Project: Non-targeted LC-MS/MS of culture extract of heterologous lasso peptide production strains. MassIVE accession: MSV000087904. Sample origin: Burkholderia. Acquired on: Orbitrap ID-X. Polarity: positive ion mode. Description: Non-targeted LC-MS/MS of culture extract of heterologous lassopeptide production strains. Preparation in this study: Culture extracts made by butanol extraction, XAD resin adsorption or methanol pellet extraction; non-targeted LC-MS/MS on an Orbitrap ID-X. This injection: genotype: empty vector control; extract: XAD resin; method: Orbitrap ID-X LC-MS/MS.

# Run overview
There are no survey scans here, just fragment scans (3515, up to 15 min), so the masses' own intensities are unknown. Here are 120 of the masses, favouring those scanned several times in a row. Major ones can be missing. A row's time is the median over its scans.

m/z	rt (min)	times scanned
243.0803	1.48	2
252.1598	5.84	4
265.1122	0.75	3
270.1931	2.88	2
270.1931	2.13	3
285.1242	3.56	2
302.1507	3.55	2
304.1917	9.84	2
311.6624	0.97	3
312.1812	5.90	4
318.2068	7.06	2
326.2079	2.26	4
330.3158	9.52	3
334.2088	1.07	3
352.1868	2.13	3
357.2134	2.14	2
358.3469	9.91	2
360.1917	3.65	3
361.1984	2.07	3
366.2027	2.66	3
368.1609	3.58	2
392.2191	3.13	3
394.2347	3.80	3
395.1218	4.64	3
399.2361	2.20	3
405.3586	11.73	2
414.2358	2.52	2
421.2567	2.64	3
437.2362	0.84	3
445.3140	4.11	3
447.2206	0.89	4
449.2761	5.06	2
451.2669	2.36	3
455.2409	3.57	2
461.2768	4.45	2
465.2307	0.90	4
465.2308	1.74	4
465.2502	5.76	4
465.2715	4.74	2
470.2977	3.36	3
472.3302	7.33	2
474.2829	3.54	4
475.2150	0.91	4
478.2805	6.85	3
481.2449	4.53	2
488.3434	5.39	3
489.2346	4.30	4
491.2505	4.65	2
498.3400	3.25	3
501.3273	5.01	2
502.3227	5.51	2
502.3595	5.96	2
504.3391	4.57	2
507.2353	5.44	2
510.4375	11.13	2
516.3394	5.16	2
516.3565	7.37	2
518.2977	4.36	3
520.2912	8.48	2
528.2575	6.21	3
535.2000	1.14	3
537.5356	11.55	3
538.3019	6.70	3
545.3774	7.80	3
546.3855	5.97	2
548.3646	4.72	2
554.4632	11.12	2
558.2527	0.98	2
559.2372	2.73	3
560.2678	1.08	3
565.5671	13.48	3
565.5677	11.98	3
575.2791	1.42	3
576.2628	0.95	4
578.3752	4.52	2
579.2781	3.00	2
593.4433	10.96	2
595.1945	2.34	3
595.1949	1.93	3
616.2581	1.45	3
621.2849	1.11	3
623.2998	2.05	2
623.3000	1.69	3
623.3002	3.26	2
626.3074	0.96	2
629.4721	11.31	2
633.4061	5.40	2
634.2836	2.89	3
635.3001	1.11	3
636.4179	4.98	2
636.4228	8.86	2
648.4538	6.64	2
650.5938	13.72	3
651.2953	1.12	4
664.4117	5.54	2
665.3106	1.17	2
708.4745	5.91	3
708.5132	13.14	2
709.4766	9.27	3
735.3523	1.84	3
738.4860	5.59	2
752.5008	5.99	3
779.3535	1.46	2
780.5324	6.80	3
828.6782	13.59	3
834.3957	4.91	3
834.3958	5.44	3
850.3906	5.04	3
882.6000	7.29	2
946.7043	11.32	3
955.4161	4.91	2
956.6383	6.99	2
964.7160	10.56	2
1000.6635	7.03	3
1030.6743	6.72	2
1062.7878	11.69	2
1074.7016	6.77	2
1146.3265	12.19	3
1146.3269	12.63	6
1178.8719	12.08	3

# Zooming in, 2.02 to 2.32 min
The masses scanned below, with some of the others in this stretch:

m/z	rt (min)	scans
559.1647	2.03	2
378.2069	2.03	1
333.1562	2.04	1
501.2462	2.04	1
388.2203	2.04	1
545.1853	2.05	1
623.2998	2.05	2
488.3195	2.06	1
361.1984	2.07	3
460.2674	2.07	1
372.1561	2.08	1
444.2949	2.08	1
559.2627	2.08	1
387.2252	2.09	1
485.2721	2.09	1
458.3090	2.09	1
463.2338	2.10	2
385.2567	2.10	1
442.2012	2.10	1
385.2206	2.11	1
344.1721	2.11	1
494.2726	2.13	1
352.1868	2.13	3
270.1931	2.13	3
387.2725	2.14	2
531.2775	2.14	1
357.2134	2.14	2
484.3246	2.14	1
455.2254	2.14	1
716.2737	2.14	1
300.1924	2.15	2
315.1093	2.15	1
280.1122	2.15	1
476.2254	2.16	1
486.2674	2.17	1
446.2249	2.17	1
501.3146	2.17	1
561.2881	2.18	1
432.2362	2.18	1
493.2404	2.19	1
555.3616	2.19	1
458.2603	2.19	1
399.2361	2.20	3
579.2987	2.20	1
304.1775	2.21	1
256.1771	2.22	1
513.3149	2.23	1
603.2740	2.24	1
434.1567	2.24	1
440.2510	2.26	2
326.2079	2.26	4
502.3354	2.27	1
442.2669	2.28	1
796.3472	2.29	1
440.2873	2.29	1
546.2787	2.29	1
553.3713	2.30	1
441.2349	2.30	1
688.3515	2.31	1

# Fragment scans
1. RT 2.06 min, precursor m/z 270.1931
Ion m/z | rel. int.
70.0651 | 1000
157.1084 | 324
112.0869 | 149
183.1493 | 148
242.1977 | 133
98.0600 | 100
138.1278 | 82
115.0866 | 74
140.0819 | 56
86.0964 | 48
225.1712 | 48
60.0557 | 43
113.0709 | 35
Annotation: [M+H]+ of C12H23N5O2; a weak lead is cyclo(L-Leu-Arg), CC(C)CC1NC(=O)C(CCCNC(=N)N)NC1=O or something close to it. Likely class: Carboxylic acids and derivatives.
Candidates for C12H23N5O2 [M+H]+, with the chance of each: cyclo(L-Leu-Arg), CC(C)CC1NC(=O)C(CCCNC(=N)N)NC1=O (0.32); CCC(C)C1NC(=O)C(CCCNC(=N)N)NC1=O (in silico) (0.05); other (0.63)
Annotated peaks: 242.1977: C11H24N5O+ (loss of CO); 225.1712: C11H21N4O+ (loss of CH3NO); 183.1493: C10H19N2O+ (loss of C2H5N3O); 157.1084: C6H13N4O+; 140.0819: C6H10N3O+; 138.1278: C9H16N+; 115.0866: C5H11N2O+; 112.0869: C5H10N3+; 98.0600: C5H8NO+; 86.0964: C5H12N+; 70.0651: C4H8N+

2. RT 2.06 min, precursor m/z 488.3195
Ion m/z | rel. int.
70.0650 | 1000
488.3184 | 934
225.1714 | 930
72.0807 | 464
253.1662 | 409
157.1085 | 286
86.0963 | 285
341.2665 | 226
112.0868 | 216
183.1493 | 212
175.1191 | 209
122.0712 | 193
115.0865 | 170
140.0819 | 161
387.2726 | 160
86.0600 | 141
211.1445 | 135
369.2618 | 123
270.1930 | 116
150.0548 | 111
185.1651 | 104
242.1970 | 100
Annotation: Tentative composition C21H42N7O6+.
Annotated peaks: 488.3184: C21H42N7O6+ precursor; 387.2726: C17H35N6O4+; 369.2618: C17H33N6O3+; 341.2665: C16H33N6O2+; 270.1930: C12H24N5O2+; 253.1662: C12H21N4O2+; 242.1970: C11H24N5O+; 225.1714: C11H21N4O+; 211.1445: C11H19N2O2+; 185.1651: C10H21N2O+; 183.1493: C10H19N2O+; 175.1191: C6H15N4O2+; 157.1085: C6H13N4O+; 150.0548: C8H8NO2+; 140.0819: C6H10N3O+; 122.0712: C6H8N3+; 115.0865: C5H11N2O+; 112.0868: C5H10N3+; 86.0963: C5H12N+; 86.0600: C4H8NO+; 72.0807: C4H10N+; 70.0650: C4H8N+

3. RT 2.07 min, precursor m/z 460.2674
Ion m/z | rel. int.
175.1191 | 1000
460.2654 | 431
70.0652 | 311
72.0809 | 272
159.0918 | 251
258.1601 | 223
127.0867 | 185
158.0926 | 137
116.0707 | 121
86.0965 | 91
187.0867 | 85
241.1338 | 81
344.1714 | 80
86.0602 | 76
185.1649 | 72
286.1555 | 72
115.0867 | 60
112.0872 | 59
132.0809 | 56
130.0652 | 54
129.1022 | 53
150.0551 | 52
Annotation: Ion C22H34N7O4+, likely [M+H]+ of C22H33N7O4; structure open.
Candidates for C22H33N7O4 [M+H]+, with the chance of each: tryptophylvalylarginine, CC(C)C(NC(=O)C(N)Cc1c[nH]c2ccccc12)C(=O)NC(CCCN=C(N)N)C(=O)O (0.20); CC(C)C(N)C(=O)NC(Cc1c[nH]c2ccccc12)C(=O)NC(CCCN=C(N)N)C(=O)O (0.13); CCCC(NC(=O)C(N)Cc1c[nH]c2ccccc12)C(=O)NC(CCCNC(=N)N)C(=O)O (in silico) (0.03); other (0.64)
Annotated peaks: 460.2654: C22H34N7O4+ precursor; 344.1714: C17H22N5O3+; 286.1555: C16H20N3O2+; 258.1601: C15H20N3O+; 241.1338: C15H17N2O+; 187.0867: C11H11N2O+; 185.1649: C10H21N2O+; 175.1191: C6H15N4O2+; 159.0918: C10H11N2+; 158.0926: C6H12N3O2+; 150.0551: C8H8NO2+; 132.0809: C9H10N+; 130.0652: C9H8N+; 129.1022: C6H13N2O+; 127.0867: C6H11N2O+; 116.0707: C5H10NO2+; 115.0867: C5H11N2O+; 112.0872: C5H10N3+; 86.0965: C5H12N+; 86.0602: C4H8NO+; 72.0809: C4H10N+; 70.0652: C4H8N+

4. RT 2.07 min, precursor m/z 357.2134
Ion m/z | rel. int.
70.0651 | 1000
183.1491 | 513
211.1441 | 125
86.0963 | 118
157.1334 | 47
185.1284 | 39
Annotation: Ion C16H29N4O5+, likely [M+H]+ of C16H28N4O5; structure open.
Candidates for C16H28N4O5 [M+H]+, with the chance of each: Leu-Pro-Gln, CC(C)CC(N)C(=O)N1CCCC1C(=O)NC(CCC(N)=O)C(=O)O (0.24); Ile-Pro-Gln, CCC(C)C(N)C(=O)N1CCCC1C(=O)NC(CCC(N)=O)C(=O)O (0.15); other (0.61)
Annotated peaks: 211.1441: C11H19N2O2+; 183.1491: C10H19N2O+; 157.1334: C8H17N2O+; 86.0963: C5H12N+; 70.0651: C4H8N+

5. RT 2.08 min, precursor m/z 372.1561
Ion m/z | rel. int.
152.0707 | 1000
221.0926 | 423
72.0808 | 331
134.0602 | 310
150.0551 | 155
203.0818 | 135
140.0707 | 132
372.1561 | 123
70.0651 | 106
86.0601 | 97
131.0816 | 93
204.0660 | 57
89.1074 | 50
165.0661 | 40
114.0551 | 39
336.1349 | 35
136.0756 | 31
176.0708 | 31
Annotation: Ion C19H22N3O5+, likely [M+H]+ of C19H21N3O5; structure open.
Annotated peaks: 372.1561: C19H22N3O5+ precursor; 221.0926: C11H13N2O3+; 204.0660: C11H10NO3+; 203.0818: C11H11N2O2+; 165.0661: C8H9N2O2+; 152.0707: C8H10NO2+; 150.0551: C8H8NO2+; 140.0707: C7H10NO2+; 134.0602: C8H8NO+; 131.0816: C5H11N2O2+; 89.1074: C4H13N2+; 86.0601: C4H8NO+; 72.0808: C4H10N+; 70.0651: C4H8N+

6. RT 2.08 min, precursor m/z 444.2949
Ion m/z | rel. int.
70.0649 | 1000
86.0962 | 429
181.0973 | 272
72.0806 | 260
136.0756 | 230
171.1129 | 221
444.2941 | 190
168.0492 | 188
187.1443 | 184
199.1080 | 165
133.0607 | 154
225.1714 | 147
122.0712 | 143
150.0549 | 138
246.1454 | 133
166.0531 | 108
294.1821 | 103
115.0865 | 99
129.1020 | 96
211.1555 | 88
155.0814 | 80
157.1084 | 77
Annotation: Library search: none. No formula scored well. Fragments with one fitting formula: 171.1129 C8H15N2O2+, 157.1084 C6H13N4O+, 155.0814 C7H11N2O2+, 136.0756 C8H10NO+, 129.1020 C6H13N2O+, 122.0712 C6H8N3+, 115.0865 C5H11N2O+, 86.0962 C5H12N+, 72.0806 C4H10N+, 70.0649 C4H8N+. Commonly read as 136.0756 (tyrosine immonium), 86.0962 (leucine or isoleucine immonium), 70.0649 (proline immonium), though other structures fit.

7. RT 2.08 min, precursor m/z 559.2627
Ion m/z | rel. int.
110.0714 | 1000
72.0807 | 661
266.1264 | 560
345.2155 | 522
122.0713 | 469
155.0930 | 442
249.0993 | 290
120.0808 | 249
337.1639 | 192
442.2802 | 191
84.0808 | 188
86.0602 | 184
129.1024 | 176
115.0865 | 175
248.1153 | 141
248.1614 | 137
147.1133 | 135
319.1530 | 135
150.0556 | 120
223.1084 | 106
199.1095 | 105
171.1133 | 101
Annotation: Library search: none. Tentative formulas, best first: C24H39N4O11+, score 0.08. Fragments with one fitting formula: 171.1133 C8H15N2O2+, 155.0930 C6H11N4O+, 147.1133 C6H15N2O2+, 129.1024 C6H13N2O+, 122.0713 C6H8N3+, 120.0808 C8H10N+, 115.0865 C5H11N2O+, 110.0714 C5H8N3+, 86.0602 C4H8NO+, 84.0808 C5H10N+, 72.0807 C4H10N+. Commonly read as 120.0808 (phenylalanine immonium), 110.0714 (histidine immonium), 84.0808 (lysine or pipecolate immonium), though other structures fit.

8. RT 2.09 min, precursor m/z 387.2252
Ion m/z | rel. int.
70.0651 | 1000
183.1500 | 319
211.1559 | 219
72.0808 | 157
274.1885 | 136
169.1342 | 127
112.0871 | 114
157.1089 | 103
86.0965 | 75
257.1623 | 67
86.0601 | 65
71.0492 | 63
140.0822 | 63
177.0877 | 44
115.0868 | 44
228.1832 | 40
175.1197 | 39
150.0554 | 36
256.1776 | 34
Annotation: Tentative composition C17H31N4O6+. This scan alone may not settle the call.
Annotated peaks: 211.1559: C10H19N4O+; 183.1500: C10H19N2O+; 177.0877: C6H13N2O4+; 169.1342: C9H17N2O+; 157.1089: C6H13N4O+; 140.0822: C6H10N3O+; 115.0868: C5H11N2O+; 112.0871: C5H10N3+; 86.0965: C5H12N+; 86.0601: C4H8NO+; 72.0808: C4H10N+; 71.0492: C4H7O+; 70.0651: C4H8N+

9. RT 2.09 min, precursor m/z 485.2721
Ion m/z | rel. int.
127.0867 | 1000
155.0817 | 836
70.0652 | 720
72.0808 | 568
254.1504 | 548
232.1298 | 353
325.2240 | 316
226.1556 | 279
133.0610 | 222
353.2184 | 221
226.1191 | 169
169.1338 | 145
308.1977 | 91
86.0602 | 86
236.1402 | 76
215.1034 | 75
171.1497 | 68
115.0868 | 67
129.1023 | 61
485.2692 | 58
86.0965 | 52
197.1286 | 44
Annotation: Tentative composition C21H37N6O7+. This ion alone may not settle the call.
Annotated peaks: 485.2692: C21H37N6O7+ precursor; 353.2184: C17H29N4O4+; 325.2240: C16H29N4O3+; 308.1977: C16H26N3O3+; 254.1504: C12H20N3O3+; 236.1402: C12H18N3O2+; 232.1298: C9H18N3O4+; 226.1556: C11H20N3O2+; 226.1191: C10H16N3O3+; 197.1286: C10H17N2O2+; 171.1497: C9H19N2O+; 169.1338: C9H17N2O+; 155.0817: C7H11N2O2+; 133.0610: C4H9N2O3+; 129.1023: C6H13N2O+; 127.0867: C6H11N2O+; 115.0868: C5H11N2O+; 86.0965: C5H12N+; 86.0602: C4H8NO+; 72.0808: C4H10N+; 70.0652: C4H8N+

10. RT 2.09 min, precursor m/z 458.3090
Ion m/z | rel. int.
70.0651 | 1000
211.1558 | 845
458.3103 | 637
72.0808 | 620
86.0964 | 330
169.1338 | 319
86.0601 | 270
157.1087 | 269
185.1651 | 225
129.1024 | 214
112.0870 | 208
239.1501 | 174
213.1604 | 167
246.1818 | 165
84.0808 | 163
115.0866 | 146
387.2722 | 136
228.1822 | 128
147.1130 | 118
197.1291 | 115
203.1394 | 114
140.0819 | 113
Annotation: Tentative composition C20H40N7O5+. This scan alone may not settle the call.
Annotated peaks: 458.3103: C20H40N7O5+ precursor; 387.2722: C17H35N6O4+ (loss of C3H5NO); 246.1818: C11H24N3O3+; 239.1501: C11H19N4O2+; 228.1822: C10H22N5O+; 211.1558: C10H19N4O+; 203.1394: C9H19N2O3+; 197.1291: C10H17N2O2+; 185.1651: C10H21N2O+; 169.1338: C9H17N2O+; 157.1087: C6H13N4O+; 147.1130: C6H15N2O2+; 140.0819: C6H10N3O+; 129.1024: C6H13N2O+; 115.0866: C5H11N2O+; 112.0870: C5H10N3+; 86.0964: C5H12N+; 86.0601: C4H8NO+; 84.0808: C5H10N+; 72.0808: C4H10N+; 70.0651: C4H8N+

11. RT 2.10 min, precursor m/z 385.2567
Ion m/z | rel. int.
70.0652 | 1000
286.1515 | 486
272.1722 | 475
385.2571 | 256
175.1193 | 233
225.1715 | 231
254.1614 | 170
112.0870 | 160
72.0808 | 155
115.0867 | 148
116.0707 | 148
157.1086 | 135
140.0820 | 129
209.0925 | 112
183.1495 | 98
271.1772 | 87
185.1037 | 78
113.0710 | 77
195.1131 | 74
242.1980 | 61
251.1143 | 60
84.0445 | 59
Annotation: Ion C17H33N6O4+, likely [M+H]+ of C17H32N6O4; structure open.
Annotated peaks: 385.2571: C17H33N6O4+ precursor; 286.1515: C11H20N5O4+ (loss of C6H13N); 272.1722: C11H22N5O3+; 271.1772: C12H23N4O3+; 254.1614: C11H20N5O2+; 242.1980: C11H24N5O+; 225.1715: C11H21N4O+; 209.0925: C10H13N2O3+; 195.1131: C10H15N2O2+; 185.1037: C7H13N4O2+; 183.1495: C10H19N2O+; 175.1193: C6H15N4O2+; 157.1086: C6H13N4O+; 140.0820: C6H10N3O+; 116.0707: C5H10NO2+; 115.0867: C5H11N2O+; 113.0710: C5H9N2O+; 112.0870: C5H10N3+; 84.0445: C4H6NO+; 72.0808: C4H10N+; 70.0652: C4H8N+

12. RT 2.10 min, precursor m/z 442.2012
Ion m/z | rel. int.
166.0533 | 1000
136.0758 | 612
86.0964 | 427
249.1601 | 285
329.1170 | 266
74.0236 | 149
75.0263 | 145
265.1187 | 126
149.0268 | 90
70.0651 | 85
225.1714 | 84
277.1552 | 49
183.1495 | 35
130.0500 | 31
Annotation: Ion C20H32N3O6S+, likely [M+H]+ of C20H31N3O6S; structure open.
Annotated peaks: 329.1170: C14H21N2O5S+; 277.1552: C15H21N2O3+; 265.1187: C13H17N2O4+; 249.1601: C14H21N2O2+; 166.0533: C5H12NO3S+; 149.0268: C5H9O3S+; 136.0758: C8H10NO+; 86.0964: C5H12N+; 75.0263: C3H7S+; 74.0236: C2H4NO2+; 70.0651: C4H8N+

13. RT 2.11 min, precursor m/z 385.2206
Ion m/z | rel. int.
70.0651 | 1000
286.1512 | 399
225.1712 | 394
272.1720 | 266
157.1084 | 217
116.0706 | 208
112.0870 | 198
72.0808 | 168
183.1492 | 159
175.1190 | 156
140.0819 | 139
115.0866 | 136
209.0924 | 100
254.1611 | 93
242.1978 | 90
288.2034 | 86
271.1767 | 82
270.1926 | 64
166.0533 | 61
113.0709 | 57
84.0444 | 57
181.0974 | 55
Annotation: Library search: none. Tentative formulas, best first: C16H29N6O5+, score 0.18. Fragments with one fitting formula: 157.1084 C6H13N4O+, 140.0819 C6H10N3O+, 116.0706 C5H10NO2+, 115.0866 C5H11N2O+, 113.0709 C5H9N2O+, 112.0870 C5H10N3+, 84.0444 C4H6NO+, 72.0808 C4H10N+, 70.0651 C4H8N+. Commonly read as 70.0651 (proline immonium), though other structures fit.

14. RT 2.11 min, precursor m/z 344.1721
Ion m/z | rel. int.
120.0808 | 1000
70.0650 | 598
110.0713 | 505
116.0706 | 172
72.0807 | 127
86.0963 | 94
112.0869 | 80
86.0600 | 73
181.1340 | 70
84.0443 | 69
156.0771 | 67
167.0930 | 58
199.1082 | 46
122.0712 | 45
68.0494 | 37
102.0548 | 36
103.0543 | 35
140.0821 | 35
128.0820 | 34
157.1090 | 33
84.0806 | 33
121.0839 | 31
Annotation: Tentative composition C17H22N5O3+.
Annotated peaks: 199.1082: C9H15N2O3+; 181.1340: C10H17N2O+; 167.0930: C7H11N4O+; 156.0771: C6H10N3O2+; 122.0712: C6H8N3+; 120.0808: C8H10N+; 116.0706: C5H10NO2+; 112.0869: C5H10N3+; 110.0713: C5H8N3+; 86.0963: C5H12N+; 86.0600: C4H8NO+; 84.0443: C4H6NO+; 72.0807: C4H10N+; 70.0650: C4H8N+

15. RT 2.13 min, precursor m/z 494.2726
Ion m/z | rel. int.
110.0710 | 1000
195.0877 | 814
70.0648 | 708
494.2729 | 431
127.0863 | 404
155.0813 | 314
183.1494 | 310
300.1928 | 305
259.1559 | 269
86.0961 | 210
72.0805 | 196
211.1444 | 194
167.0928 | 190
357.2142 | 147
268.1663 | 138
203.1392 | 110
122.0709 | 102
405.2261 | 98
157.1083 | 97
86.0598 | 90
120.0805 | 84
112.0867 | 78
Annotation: Tentative composition C22H36N7O6+. This ion alone may not settle the call.
Annotated peaks: 494.2729: C22H36N7O6+ precursor; 357.2142: C16H29N4O5+; 268.1663: C13H22N3O3+; 259.1559: C14H19N4O+; 211.1444: C11H19N2O2+; 203.1392: C9H19N2O3+; 195.0877: C8H11N4O2+; 183.1494: C10H19N2O+; 167.0928: C7H11N4O+; 157.1083: C6H13N4O+; 155.0813: C7H11N2O2+; 127.0863: C6H11N2O+; 122.0709: C6H8N3+; 120.0805: C8H10N+; 112.0867: C5H10N3+; 110.0710: C5H8N3+; 86.0961: C5H12N+; 86.0598: C4H8NO+; 72.0805: C4H10N+; 70.0648: C4H8N+

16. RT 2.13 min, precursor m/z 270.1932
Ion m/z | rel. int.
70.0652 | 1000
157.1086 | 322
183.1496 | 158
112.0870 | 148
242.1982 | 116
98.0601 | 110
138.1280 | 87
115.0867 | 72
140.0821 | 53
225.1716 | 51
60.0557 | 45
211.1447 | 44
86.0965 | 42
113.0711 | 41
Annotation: Ion formula C12H24N5O2+; adduct and structure open.
Annotated peaks: 242.1982: C11H24N5O+ (loss of CO); 225.1716: C11H21N4O+ (loss of CH3NO); 211.1447: C11H19N2O2+ (loss of CH5N3); 183.1496: C10H19N2O+ (loss of C2H5N3O); 157.1086: C6H13N4O+; 140.0821: C6H10N3O+; 138.1280: C9H16N+; 115.0867: C5H11N2O+; 113.0711: C5H9N2O+; 112.0870: C5H10N3+; 98.0601: C5H8NO+; 86.0965: C5H12N+; 70.0652: C4H8N+

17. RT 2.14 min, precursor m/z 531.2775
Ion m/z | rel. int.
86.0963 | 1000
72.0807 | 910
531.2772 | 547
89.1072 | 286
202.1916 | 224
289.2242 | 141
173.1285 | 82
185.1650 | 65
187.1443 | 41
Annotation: Tentative composition C22H39N6O9+. Likely class: Carboxylic acids and derivatives. This scan alone may not settle the call.
Annotated peaks: 531.2772: C22H39N6O9+ precursor; 289.2242: C13H29N4O3+; 202.1916: C10H24N3O+; 187.1443: C9H19N2O2+; 185.1650: C10H21N2O+; 173.1285: C8H17N2O2+; 89.1072: C4H13N2+; 86.0963: C5H12N+; 72.0807: C4H10N+

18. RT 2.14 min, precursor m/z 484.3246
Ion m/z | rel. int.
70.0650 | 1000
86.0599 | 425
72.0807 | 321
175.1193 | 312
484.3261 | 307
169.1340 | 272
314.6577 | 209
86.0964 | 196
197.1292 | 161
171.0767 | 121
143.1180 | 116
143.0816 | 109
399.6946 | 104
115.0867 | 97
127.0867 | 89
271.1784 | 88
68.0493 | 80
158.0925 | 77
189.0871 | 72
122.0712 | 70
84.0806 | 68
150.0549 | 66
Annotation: Ion C22H42N7O5+, likely [M+H]+ of C22H41N7O5; structure open. This scan alone may not settle the call.
Annotated peaks: 484.3261: C22H42N7O5+ precursor; 197.1292: C10H17N2O2+; 189.0871: C7H13N2O4+; 175.1193: C6H15N4O2+; 171.0767: C7H11N2O3+; 169.1340: C9H17N2O+; 158.0925: C6H12N3O2+; 150.0549: C8H8NO2+; 143.1180: C7H15N2O+; 143.0816: C6H11N2O2+; 127.0867: C6H11N2O+; 122.0712: C6H8N3+; 115.0867: C5H11N2O+; 86.0964: C5H12N+; 86.0599: C4H8NO+; 84.0806: C5H10N+; 72.0807: C4H10N+; 70.0650: C4H8N+; 68.0493: C4H6N+

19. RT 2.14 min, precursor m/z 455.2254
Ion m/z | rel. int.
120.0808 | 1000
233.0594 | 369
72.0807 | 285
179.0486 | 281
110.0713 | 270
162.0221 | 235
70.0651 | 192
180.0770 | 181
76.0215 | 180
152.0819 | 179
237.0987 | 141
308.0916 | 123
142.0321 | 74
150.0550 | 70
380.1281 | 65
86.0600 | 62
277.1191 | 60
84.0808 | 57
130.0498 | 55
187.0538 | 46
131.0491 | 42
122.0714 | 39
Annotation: Tentative composition C19H31N6O7+. This spectrum alone may not be enough to confirm it.
Candidates for C19H30N6O7 [M+H]+, with the chance of each: NC(=O)CCC(NC(=O)C1CCCN1C(=O)CNC(=O)C1CCCN1)C(=O)NCC(=O)O (0.08); NCC(=O)N1CCCC1C(=O)N1CCCC1C(=O)NC(CCC(N)=O)C(=O)NCC(=O)O (in silico) (0.06); other (0.86)
Annotated peaks: 308.0916: C16H12N4O3+•; 277.1191: C14H17N2O4+; 237.0987: C10H13N4O3+; 180.0770: C8H10N3O2+; 179.0486: C13H7O+; 152.0819: C7H10N3O+; 150.0550: C8H8NO2+; 131.0491: C9H7O+; 130.0498: C5H8NO3+; 120.0808: C8H10N+; 110.0713: C5H8N3+; 86.0600: C4H8NO+; 84.0808: C5H10N+; 72.0807: C4H10N+; 70.0651: C4H8N+

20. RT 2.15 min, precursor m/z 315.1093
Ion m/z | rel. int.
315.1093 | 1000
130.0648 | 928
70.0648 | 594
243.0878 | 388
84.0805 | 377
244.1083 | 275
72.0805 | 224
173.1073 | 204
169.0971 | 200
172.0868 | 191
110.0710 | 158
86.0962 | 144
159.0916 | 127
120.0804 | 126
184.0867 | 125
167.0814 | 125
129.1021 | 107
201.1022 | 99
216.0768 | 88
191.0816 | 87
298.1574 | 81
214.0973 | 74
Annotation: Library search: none. Tentative formulas, best first: C15H15N4O4+, score 0.65. If right, neutral C15H14N4O4, [M+H]+. Assuming C15H15N4O4+: fragment formulas: 244.1083 C13H14N3O2+, 243.0878 C12H11N4O2+, 216.0768 C11H10N3O2+, 214.0973 C12H12N3O+, 201.1022 C12H13N2O+, 191.0816 C10H11N2O2+, 184.0867 C11H10N3+, 173.1073 C11H13N2+, 172.0868 C10H10N3+, 167.0814 C8H11N2O2+, 159.0916 C10H11N2+, 130.0648 C9H8N+, 120.0804 C8H10N+, 110.0710 C5H8N3+, 84.0805 C5H10N+, 70.0648 C4H8N+.

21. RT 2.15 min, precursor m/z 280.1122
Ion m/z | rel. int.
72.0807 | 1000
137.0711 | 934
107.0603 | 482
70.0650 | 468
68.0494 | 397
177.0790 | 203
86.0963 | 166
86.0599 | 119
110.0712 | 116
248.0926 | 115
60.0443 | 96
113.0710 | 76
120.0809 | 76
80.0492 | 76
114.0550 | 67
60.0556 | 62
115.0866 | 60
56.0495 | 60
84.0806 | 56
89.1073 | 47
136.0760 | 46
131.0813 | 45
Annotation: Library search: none. Tentative formulas, best first: C13H18N3O2S+, score 0.81. If right, neutral C13H17N3O2S, [M+H]+. Assuming C13H18N3O2S+: peaks explained: 137.0711 C7H9N2O+, 136.0760 C8H10NO+, 131.0813 C5H11N2O2+, 120.0809 C8H10N+, 115.0866 C5H11N2O+, 114.0550 C5H8NO2+, 113.0710 C5H9N2O+, 110.0712 C5H8N3+, 107.0603 C6H7N2+, 89.1073 C4H13N2+, 86.0963 C5H12N+, 86.0599 C4H8NO+, 84.0806 C5H10N+, 80.0492 C5H6N+, 72.0807 C4H10N+, 70.0650 C4H8N+, 68.0494 C4H6N+, 60.0443 C2H6NO+, 56.0495 C3H6N+.

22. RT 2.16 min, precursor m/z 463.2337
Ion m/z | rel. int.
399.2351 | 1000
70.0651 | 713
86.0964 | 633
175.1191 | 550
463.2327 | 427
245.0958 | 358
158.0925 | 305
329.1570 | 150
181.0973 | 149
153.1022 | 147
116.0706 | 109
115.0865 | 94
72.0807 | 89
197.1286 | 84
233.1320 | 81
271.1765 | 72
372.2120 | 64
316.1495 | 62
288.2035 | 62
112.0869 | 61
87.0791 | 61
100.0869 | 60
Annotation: Tentative composition C18H35N6O6S+.
Annotated peaks: 463.2327: C18H35N6O6S+ precursor; 399.2351: C17H31N6O5+ (loss of CH4OS); 329.1570: C12H21N6O5+; 288.2035: C12H26N5O3+; 271.1765: C12H23N4O3+; 197.1286: C10H17N2O2+; 181.0973: C9H13N2O2+; 175.1191: C6H15N4O2+; 158.0925: C6H12N3O2+; 153.1022: C8H13N2O+; 116.0706: C5H10NO2+; 115.0865: C5H11N2O+; 112.0869: C5H10N3+; 100.0869: C4H10N3+; 86.0964: C5H12N+; 72.0807: C4H10N+; 70.0651: C4H8N+

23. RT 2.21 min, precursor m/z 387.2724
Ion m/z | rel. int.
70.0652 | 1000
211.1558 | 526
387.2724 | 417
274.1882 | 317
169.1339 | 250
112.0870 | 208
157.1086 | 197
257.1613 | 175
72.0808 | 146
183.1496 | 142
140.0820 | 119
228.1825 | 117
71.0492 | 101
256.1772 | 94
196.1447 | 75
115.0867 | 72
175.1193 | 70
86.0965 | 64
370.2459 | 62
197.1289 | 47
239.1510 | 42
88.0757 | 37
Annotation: Ion formula C17H35N6O4+; adduct and structure open.
Annotated peaks: 387.2724: C17H35N6O4+ precursor; 370.2459: C17H32N5O4+ (loss of NH3); 274.1882: C11H24N5O3+; 257.1613: C11H21N4O3+; 256.1772: C11H22N5O2+; 239.1510: C11H19N4O2+; 228.1825: C10H22N5O+; 211.1558: C10H19N4O+; 197.1289: C10H17N2O2+; 196.1447: C10H18N3O+; 183.1496: C10H19N2O+; 175.1193: C6H15N4O2+; 169.1339: C9H17N2O+; 157.1086: C6H13N4O+; 140.0820: C6H10N3O+; 115.0867: C5H11N2O+; 112.0870: C5H10N3+; 86.0965: C5H12N+; 72.0808: C4H10N+; 71.0492: C4H7O+; 70.0652: C4H8N+

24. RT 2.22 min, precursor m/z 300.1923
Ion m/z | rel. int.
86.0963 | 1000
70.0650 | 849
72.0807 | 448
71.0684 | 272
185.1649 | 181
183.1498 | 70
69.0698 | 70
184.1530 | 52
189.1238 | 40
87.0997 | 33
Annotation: Ion C14H26N3O4+, likely [M+H]+ of C14H25N3O4; structure open.
Candidates for C14H25N3O4 [M+H]+, with the chance of each: Pro-Ile-Ala, CCC(C)C(NC(=O)C1CCCN1)C(=O)NC(C)C(=O)O (0.39); Ile-Ala-Pro, CCC(C)C(N)C(=O)NC(C)C(=O)N1CCCC1C(=O)O (0.03); other (0.58)
Annotated peaks: 185.1649: C10H21N2O+; 183.1498: C10H19N2O+; 86.0963: C5H12N+; 72.0807: C4H10N+; 70.0650: C4H8N+; 69.0698: C5H9+

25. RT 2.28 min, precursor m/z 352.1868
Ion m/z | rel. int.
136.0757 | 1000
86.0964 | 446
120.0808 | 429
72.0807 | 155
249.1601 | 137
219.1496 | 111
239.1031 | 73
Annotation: [M+H]+ of C17H25N3O5; a weak lead is Phe-Val-Ser, CC(C)C(NC(=O)C(N)Cc1ccccc1)C(=O)NC(CO)C(=O)O or something close to it.
Candidates for C17H25N3O5 [M+H]+, with the chance of each: Phe-Val-Ser, CC(C)C(NC(=O)C(N)Cc1ccccc1)C(=O)NC(CO)C(=O)O (0.34); Phe-Ser-Val, CC(C)C(NC(=O)C(CO)NC(=O)C(N)Cc1ccccc1)C(=O)O (0.06); other (0.60)
Annotated peaks: 249.1601: C14H21N2O2+; 239.1031: C11H15N2O4+; 219.1496: C13H19N2O+; 136.0757: C8H10NO+; 120.0808: C8H10N+; 86.0964: C5H12N+; 72.0807: C4H10N+

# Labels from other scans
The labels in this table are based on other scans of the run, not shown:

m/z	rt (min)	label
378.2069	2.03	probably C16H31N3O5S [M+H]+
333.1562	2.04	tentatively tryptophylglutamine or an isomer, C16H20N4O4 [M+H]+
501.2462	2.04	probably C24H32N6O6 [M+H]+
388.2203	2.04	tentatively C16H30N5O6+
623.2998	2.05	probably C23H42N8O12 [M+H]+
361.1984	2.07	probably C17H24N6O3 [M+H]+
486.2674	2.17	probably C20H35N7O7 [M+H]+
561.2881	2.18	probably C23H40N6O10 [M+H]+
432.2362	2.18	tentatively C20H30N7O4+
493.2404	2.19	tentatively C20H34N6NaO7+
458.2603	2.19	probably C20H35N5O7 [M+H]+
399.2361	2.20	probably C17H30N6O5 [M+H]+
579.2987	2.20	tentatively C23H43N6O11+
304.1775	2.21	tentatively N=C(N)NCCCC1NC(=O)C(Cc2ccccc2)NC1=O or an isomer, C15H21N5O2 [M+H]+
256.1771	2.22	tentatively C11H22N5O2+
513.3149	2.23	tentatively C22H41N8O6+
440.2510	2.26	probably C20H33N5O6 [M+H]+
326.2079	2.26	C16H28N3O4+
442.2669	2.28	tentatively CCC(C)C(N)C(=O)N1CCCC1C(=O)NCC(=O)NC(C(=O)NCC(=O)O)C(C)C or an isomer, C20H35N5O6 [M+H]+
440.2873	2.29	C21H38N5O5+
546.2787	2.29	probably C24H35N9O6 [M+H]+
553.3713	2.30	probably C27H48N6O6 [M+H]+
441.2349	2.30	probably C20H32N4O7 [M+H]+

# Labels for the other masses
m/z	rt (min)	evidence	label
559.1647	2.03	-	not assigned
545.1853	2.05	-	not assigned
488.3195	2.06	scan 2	tentatively C21H42N7O6+
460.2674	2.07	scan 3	probably C22H33N7O4 [M+H]+
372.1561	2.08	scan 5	probably C19H21N3O5 [M+H]+
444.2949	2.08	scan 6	not assigned
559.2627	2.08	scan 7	not assigned
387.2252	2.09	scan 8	tentatively C17H31N4O6+
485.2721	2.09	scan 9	tentatively C21H37N6O7+
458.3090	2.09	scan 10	tentatively C20H40N7O5+
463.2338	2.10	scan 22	tentatively C18H35N6O6S+
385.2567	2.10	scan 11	probably C17H32N6O4 [M+H]+
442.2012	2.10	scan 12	probably C20H31N3O6S [M+H]+
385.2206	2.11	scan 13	not assigned
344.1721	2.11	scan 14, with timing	probably [M+H-NH3]+ of the molecule that gives 361.1984 (C17H24N6O3)
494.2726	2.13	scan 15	tentatively C22H36N7O6+
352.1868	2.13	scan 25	tentatively Phe-Val-Ser or an isomer, C17H25N3O5 [M+H]+
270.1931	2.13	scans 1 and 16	tentatively cyclo(L-Leu-Arg) or an isomer, C12H23N5O2 [M+H]+
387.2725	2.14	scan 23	C17H35N6O4+
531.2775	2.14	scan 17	tentatively C22H39N6O9+
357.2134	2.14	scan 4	probably C16H28N4O5 [M+H]+
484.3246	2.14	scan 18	probably C22H41N7O5 [M+H]+
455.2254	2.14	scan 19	tentatively C19H31N6O7+
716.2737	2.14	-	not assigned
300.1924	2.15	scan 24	probably C14H25N3O4 [M+H]+
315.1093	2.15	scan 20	not assigned
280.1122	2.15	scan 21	not assigned
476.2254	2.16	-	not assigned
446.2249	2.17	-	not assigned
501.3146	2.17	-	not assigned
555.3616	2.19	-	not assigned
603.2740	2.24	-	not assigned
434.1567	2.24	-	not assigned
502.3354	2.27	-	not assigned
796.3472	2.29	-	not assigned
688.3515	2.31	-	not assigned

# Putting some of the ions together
- At 2.07 min, 2 masses probably come from one molecule, C17H24N6O3: 361.1984 [M+H]+ and 344.1721 [M+H-NH3]+.